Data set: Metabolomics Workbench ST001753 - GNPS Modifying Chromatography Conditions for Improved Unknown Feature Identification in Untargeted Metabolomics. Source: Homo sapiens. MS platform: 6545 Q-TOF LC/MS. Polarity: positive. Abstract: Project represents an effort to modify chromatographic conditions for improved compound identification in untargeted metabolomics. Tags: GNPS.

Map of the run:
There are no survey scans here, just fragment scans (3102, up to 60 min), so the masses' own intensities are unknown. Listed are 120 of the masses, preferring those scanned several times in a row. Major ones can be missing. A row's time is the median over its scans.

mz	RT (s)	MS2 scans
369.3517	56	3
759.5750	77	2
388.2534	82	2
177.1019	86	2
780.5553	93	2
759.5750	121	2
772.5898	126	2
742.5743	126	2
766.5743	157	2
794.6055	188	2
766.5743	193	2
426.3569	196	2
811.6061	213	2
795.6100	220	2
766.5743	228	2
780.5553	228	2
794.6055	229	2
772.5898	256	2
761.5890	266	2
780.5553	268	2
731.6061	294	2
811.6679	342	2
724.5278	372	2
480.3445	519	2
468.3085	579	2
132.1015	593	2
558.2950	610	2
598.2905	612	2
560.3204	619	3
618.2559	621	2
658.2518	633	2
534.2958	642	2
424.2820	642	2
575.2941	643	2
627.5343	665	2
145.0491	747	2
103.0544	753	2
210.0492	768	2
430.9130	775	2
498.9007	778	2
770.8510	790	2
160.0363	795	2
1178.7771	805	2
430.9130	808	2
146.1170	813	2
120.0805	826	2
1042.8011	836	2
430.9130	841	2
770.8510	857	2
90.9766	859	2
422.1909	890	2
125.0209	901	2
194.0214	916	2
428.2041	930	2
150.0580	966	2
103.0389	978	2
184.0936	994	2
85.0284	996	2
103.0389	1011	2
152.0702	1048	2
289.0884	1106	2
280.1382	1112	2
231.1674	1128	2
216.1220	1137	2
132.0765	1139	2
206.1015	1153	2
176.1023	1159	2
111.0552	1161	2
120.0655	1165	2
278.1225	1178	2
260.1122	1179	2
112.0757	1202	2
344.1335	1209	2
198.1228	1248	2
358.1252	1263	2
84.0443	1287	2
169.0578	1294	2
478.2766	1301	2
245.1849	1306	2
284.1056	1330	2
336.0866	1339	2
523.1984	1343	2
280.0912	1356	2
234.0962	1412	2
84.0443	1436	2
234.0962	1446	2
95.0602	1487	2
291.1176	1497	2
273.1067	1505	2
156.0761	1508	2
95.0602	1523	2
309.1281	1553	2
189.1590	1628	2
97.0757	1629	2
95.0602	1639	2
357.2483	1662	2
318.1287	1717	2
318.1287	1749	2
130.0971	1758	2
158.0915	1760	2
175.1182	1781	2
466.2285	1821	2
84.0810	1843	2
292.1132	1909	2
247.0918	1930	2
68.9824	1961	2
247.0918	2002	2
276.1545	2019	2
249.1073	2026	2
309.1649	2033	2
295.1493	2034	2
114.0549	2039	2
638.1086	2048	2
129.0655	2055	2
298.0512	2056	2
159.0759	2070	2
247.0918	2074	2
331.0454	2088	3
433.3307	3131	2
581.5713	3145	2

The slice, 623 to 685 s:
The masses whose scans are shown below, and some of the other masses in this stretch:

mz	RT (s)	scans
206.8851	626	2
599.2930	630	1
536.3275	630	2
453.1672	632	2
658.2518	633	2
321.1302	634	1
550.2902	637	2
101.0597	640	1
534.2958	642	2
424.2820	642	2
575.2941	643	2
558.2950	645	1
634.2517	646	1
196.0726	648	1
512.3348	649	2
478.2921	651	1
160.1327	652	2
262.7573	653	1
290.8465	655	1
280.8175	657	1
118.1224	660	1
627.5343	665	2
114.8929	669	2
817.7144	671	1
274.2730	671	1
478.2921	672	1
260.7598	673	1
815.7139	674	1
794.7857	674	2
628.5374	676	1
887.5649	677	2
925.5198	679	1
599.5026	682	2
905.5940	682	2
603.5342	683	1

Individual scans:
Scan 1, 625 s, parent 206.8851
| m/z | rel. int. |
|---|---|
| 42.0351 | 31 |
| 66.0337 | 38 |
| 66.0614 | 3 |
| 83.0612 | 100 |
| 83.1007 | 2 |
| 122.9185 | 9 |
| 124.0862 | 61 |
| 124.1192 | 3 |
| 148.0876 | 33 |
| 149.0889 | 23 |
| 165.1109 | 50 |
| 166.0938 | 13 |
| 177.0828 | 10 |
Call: Formula: undetermined. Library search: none.

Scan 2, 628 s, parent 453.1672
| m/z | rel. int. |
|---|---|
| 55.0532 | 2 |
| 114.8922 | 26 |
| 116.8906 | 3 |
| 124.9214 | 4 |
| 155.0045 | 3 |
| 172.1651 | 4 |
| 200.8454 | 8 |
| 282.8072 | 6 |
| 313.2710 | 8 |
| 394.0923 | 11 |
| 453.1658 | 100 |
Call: Losses from the precursor: C3H9N to 394.0923. Low-mass fragments fit 55.0532 C4H7+. Formula: undetermined. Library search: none.

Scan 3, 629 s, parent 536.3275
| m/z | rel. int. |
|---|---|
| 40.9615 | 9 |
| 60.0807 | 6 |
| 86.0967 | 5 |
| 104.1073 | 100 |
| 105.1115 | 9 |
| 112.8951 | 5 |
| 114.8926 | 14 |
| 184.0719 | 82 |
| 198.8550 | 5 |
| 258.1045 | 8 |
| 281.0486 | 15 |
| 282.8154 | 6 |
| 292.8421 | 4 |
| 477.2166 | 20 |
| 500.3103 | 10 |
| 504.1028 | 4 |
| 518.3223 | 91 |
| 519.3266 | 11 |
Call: Low-mass fragments fit 104.1073 C5H14NO+, 86.0967 C5H12N+, 60.0807 C3H10N+. Often a marker: 104.1073 (choline); isomers are possible. Formula: undetermined. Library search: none.

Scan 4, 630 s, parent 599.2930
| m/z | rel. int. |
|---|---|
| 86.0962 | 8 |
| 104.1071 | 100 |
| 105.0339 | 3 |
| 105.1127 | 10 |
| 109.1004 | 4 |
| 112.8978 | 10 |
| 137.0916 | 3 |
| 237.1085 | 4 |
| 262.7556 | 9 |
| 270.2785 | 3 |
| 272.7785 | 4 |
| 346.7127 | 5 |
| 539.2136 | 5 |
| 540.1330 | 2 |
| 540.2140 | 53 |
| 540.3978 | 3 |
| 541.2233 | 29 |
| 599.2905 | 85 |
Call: Low-mass fragments fit 104.1071 C5H14NO+, 86.0962 C5H12N+. Often a marker: 104.1071 (choline); isomers are possible. Formula: undetermined. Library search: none.

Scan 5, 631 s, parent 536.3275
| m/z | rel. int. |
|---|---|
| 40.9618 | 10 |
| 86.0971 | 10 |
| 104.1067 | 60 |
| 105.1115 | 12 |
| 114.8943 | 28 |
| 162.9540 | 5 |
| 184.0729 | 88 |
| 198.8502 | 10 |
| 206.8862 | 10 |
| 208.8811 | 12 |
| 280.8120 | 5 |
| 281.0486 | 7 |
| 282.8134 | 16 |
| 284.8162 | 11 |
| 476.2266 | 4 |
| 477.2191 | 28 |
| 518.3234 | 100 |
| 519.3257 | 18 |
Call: Low-mass fragments fit 104.1067 C5H14NO+, 86.0971 C5H12N+. Often a marker: 104.1067 (choline); isomers are possible. Formula: undetermined. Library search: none.

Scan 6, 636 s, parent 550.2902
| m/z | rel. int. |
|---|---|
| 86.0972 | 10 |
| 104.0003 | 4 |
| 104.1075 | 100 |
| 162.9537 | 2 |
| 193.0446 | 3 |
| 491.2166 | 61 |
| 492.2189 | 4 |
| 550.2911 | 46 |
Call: Losses from the precursor: C3H9N to 491.2166. Low-mass fragments fit 104.1075 C5H14NO+, 86.0972 C5H12N+. Often a marker: 104.1075 (choline); isomers are possible. Formula: undetermined. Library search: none.

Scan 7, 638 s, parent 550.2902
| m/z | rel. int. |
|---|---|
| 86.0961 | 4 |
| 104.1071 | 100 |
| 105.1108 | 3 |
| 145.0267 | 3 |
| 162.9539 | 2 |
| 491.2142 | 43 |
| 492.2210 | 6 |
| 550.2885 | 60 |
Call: Losses from the precursor: C3H9N to 491.2142. Low-mass fragments fit 104.1071 C5H14NO+. Often a marker: 104.1071 (choline); isomers are possible. Formula: undetermined. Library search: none.

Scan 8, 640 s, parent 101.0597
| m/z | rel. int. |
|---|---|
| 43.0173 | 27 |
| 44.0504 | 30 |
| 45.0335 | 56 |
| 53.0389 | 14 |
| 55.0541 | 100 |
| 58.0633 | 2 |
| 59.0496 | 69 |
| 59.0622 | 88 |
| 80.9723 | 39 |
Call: Losses from the precursor: C2H2O to 59.0496, CH2O2 to 55.0541. Ion C5H9O2+, likely [M+H]+ of C5H8O2; structure open.
Chance of each structure for C5H8O2 [M+H]+:
  33% 5-valerolactone, O=C1CCCCO1
  12% Tiglic acid, CC=C(C)C(=O)O
  10% Gamma-Valerolactone, CC1CCC(=O)O1
  8% 3,3-Dimethylacrylic acid, CC(C)=CC(=O)O
  5% Acetylacetone, CC(=O)CC(C)=O
  32% not listed

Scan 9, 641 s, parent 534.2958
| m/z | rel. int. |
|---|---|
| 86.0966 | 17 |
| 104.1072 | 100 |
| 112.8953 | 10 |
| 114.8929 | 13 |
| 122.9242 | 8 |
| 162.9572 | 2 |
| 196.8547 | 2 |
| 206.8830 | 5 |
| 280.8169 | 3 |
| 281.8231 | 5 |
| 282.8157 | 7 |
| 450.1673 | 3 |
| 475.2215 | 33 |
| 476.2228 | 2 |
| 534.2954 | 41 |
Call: Losses from the precursor: C3H9N to 475.2215. Low-mass fragments fit 104.1072 C5H14NO+, 86.0966 C5H12N+. Often a marker: 104.1072 (choline), 86.0966 (leucine or isoleucine immonium); isomers are possible. Tentative formulas, best first: C29H45NO6P+, score 0.15. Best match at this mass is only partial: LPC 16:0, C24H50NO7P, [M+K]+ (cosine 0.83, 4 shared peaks).

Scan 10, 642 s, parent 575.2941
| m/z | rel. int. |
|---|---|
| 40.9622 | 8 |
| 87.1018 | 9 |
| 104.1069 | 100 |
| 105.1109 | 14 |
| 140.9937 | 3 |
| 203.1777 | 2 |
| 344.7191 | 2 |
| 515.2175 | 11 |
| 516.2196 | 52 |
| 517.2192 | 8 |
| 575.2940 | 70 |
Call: Losses from the precursor: C3H9N to 516.2196. Low-mass fragments fit 104.1069 C5H14NO+. Often a marker: 104.1069 (choline); isomers are possible. Formula: undetermined. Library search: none.

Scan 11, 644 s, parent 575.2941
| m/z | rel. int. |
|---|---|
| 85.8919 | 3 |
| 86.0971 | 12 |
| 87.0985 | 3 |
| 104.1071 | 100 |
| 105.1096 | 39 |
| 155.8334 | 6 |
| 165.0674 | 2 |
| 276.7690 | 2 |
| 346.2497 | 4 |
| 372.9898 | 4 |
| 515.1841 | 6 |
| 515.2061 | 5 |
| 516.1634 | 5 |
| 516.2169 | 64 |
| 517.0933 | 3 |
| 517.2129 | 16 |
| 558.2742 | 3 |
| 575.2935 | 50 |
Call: Low-mass fragments fit 104.1071 C5H14NO+, 86.0971 C5H12N+. Often a marker: 104.1071 (choline); isomers are possible. Formula: undetermined. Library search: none.

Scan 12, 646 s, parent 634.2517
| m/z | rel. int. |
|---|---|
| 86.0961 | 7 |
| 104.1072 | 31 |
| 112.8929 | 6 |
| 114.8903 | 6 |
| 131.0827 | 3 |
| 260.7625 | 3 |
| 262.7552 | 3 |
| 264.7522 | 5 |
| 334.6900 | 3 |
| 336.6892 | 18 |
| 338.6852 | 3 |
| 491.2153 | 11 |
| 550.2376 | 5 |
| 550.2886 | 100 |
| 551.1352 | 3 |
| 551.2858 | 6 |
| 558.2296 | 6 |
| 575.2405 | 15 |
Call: Low-mass fragments fit 104.1072 C5H14NO+, 86.0961 C5H12N+. Often a marker: 104.1072 (choline); isomers are possible. Formula: undetermined. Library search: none.

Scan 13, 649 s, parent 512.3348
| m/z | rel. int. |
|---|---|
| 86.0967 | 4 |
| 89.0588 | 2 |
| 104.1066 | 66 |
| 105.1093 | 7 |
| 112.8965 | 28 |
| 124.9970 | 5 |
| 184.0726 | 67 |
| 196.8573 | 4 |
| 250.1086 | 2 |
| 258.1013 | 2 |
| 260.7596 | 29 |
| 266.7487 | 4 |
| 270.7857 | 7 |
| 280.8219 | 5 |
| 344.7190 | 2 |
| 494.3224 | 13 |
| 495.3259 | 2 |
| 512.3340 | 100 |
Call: Losses from the precursor: H2O to 494.3224. A weak lead: LPC 16:0;O, C24H50NO8P, [M+H]+. This scan alone may not settle the call.

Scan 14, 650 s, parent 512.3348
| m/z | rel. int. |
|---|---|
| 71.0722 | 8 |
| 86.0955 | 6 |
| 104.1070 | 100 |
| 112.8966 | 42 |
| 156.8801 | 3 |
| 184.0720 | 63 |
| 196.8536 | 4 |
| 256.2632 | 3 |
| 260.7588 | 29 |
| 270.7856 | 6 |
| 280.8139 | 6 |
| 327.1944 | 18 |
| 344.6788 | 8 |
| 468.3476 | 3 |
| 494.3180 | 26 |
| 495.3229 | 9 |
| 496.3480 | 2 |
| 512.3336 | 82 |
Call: Assigned product ions: 327.1944 C14H32O6P+, 184.0720 C5H15NO4P+, 104.1070 C5H14NO+, 86.0955 C5H12N+. A weak lead: LPC 16:0;O, C24H50NO8P, [M+H]+.

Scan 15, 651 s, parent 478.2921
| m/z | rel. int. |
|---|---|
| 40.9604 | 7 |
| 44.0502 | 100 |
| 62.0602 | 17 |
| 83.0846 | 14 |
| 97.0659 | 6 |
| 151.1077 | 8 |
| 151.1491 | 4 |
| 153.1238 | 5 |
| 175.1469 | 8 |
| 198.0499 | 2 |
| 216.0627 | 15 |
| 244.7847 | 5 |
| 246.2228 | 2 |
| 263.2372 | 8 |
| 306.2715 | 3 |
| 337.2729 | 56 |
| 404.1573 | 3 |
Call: Peaks explained: 337.2729 C21H37O3+, 62.0602 C2H8NO+, 44.0502 C2H6N+. Level 3: LPE 18:2 | C23H44NO7P | [M+H]+.

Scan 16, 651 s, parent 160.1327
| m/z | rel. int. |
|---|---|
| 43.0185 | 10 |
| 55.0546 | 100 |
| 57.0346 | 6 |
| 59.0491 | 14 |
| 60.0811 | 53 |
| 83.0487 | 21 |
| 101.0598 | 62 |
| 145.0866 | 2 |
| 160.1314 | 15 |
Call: Composition C8H18NO2+; not identified further.

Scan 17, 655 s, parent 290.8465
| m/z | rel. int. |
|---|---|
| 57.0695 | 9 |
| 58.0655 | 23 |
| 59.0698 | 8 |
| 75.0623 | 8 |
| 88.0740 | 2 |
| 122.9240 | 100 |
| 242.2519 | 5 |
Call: Low-mass fragments fit 58.0655 C3H8N+, 57.0695 C4H9+. Formula: undetermined. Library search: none.

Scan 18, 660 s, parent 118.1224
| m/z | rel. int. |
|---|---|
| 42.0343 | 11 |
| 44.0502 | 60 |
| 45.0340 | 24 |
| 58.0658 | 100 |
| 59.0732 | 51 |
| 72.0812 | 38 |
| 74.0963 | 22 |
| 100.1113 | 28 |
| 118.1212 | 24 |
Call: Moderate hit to N,N-Diethylethanolamine, CCN(CC)CCO; C6H15NO as [M+H]+. The formula is firmer than the structure. Belongs to Organic nitrogen compounds > Organonitrogen compounds.

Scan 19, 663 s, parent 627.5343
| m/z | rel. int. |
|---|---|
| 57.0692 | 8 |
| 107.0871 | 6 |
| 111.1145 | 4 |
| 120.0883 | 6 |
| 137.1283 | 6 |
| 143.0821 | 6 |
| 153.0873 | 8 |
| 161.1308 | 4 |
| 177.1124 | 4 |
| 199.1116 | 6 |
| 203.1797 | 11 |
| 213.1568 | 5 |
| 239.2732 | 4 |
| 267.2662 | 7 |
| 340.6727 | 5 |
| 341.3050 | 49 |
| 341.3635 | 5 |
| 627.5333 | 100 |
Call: Tentative composition C41H71O4+.

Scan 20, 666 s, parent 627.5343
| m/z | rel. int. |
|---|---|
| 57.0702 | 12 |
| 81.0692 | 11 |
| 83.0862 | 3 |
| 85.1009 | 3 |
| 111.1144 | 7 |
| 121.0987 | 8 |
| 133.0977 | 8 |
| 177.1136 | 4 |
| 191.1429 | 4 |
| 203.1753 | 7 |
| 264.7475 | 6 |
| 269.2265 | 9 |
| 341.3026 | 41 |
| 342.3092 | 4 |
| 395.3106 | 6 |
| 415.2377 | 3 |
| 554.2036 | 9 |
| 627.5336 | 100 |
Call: Fragment formulas: 341.3026 C21H41O3+, 81.0692 C6H9+, 57.0702 C4H9+. Tentative composition C41H71O4+.

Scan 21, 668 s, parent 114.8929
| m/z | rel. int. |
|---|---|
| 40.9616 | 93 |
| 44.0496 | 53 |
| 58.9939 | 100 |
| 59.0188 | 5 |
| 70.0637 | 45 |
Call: Formula: undetermined. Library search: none.

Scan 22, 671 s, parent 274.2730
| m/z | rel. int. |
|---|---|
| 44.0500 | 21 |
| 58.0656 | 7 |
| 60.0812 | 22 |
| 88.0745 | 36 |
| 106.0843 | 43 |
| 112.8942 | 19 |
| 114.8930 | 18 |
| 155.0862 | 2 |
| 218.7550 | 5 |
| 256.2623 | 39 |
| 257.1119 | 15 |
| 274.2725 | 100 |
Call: Losses from the precursor: H2O to 256.2623. Ion C16H36NO2+, likely [M+H]+ of C16H35NO2; structure open.
Chance of each structure:
  31% Lauryldiethanolamine, CCCCCCCCCCCCN(CCO)CCO as [M+H]+
  3% Palmitic acid, CCCCCCCCCCCCCCCC(=O)O as [M+NH4]+
  66% not listed

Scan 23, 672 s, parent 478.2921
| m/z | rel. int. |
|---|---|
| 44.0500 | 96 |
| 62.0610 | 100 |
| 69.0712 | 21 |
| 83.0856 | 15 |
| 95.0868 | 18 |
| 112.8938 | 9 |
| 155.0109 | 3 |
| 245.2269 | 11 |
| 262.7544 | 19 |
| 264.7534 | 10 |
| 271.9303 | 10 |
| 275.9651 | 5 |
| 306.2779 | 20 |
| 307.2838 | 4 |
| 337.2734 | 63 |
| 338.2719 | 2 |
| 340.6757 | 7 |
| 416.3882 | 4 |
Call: Fragment formulas: 337.2734 C21H37O3+, 62.0610 C2H8NO+, 44.0500 C2H6N+. Level 3: LPE 18:2 | C23H44NO7P | [M+H]+. The chain is known only by its carbons and double bonds.

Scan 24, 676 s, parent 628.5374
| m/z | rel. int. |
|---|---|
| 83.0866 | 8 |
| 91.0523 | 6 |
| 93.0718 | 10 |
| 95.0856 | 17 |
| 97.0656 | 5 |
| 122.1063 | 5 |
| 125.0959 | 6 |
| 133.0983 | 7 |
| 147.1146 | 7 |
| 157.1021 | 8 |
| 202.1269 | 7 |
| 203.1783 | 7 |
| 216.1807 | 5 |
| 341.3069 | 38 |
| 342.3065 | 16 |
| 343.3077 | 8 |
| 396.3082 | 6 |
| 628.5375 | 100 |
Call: Low-mass fragments fit 157.1021 C12H13+, 95.0856 C7H11+, 83.0866 C6H11+. Formula: undetermined. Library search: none.

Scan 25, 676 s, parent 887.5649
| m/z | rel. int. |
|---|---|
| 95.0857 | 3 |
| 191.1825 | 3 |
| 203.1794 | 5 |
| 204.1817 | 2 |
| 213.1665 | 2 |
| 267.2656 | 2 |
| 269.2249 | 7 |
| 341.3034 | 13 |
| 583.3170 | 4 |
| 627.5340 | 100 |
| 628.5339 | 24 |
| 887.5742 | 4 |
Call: Ion C47H84O13P+, likely [M+H]+ of C47H83O13P; structure open. Likely class: Glycerophospholipids.

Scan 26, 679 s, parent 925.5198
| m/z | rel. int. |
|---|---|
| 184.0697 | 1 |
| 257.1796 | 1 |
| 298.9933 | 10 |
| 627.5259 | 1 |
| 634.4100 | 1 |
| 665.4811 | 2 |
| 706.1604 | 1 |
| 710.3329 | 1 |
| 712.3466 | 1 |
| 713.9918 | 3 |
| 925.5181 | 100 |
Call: Comes out with scan 25, and the two masses fit one molecule, C47H83O13P, as [M+H]+ there and [M+K]+ here. A weak lead: PI 38:4, C47H83O13P, [M+K]+.

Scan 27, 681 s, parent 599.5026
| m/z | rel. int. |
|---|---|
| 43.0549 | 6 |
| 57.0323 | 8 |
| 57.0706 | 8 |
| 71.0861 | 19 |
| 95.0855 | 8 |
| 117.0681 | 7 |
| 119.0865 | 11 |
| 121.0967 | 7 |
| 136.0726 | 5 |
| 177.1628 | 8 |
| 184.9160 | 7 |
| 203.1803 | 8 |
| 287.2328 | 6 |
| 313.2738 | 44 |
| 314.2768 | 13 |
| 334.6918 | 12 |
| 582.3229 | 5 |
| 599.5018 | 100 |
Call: Low-mass fragments fit 119.0865 C9H11+, 95.0855 C7H11+, 71.0861 C5H11+, 57.0706 C4H9+, 57.0323 C3H5O+. Formula: undetermined. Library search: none.

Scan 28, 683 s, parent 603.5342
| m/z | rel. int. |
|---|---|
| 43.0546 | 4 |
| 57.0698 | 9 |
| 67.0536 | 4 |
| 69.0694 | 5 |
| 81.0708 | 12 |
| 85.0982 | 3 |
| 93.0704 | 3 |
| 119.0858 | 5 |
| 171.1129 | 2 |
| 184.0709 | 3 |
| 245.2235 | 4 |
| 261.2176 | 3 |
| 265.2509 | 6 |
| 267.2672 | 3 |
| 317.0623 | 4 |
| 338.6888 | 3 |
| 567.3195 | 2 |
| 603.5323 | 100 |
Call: Fragment formulas: 265.2509 C18H33O+, 81.0708 C6H9+, 57.0698 C4H9+. Tentative composition C39H71O4+.

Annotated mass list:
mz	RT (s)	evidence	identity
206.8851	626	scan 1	unlabelled
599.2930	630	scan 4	unlabelled
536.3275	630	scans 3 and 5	unlabelled
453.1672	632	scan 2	unlabelled
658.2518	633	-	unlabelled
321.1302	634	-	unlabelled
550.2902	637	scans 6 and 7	unlabelled
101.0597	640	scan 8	probably C5H8O2 [M+H]+
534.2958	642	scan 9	unlabelled
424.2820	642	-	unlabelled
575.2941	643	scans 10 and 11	unlabelled
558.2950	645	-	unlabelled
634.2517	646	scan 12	unlabelled
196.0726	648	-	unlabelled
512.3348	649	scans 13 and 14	tentatively LPC 16:0;O, C24H50NO8P [M+H]+
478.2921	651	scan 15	LPE 18:2, C23H44NO7P [M+H]+
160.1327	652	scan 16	C8H18NO2+
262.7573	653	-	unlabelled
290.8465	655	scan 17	unlabelled
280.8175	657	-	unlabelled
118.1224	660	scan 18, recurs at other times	tentatively N,N-Diethylethanolamine or an isomer, C6H15NO [M+H]+, usually a lab contaminant (perhaps background, or a peak's tail)
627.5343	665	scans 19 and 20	tentatively C41H71O4+
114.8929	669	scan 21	unlabelled
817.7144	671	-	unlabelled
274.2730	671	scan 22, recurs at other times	probably C16H35NO2 [M+H]+ (perhaps background, or a peak's tail)
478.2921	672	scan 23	LPE 18:2, C23H44NO7P [M+H]+
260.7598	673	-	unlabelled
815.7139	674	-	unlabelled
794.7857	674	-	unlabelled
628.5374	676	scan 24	unlabelled
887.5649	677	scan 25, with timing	probably [M+H]+ of the molecule that gives 925.5198 (tentatively PI 38:4)
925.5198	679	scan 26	tentatively PI 38:4, C47H83O13P [M+K]+
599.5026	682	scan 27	unlabelled
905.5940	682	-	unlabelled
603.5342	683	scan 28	tentatively C39H71O4+

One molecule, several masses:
- At 679 s, 2 masses probably come from one molecule, tentatively PI 38:4 (C47H83O13P): 925.5198 [M+K]+ and 887.5649 [M+H]+.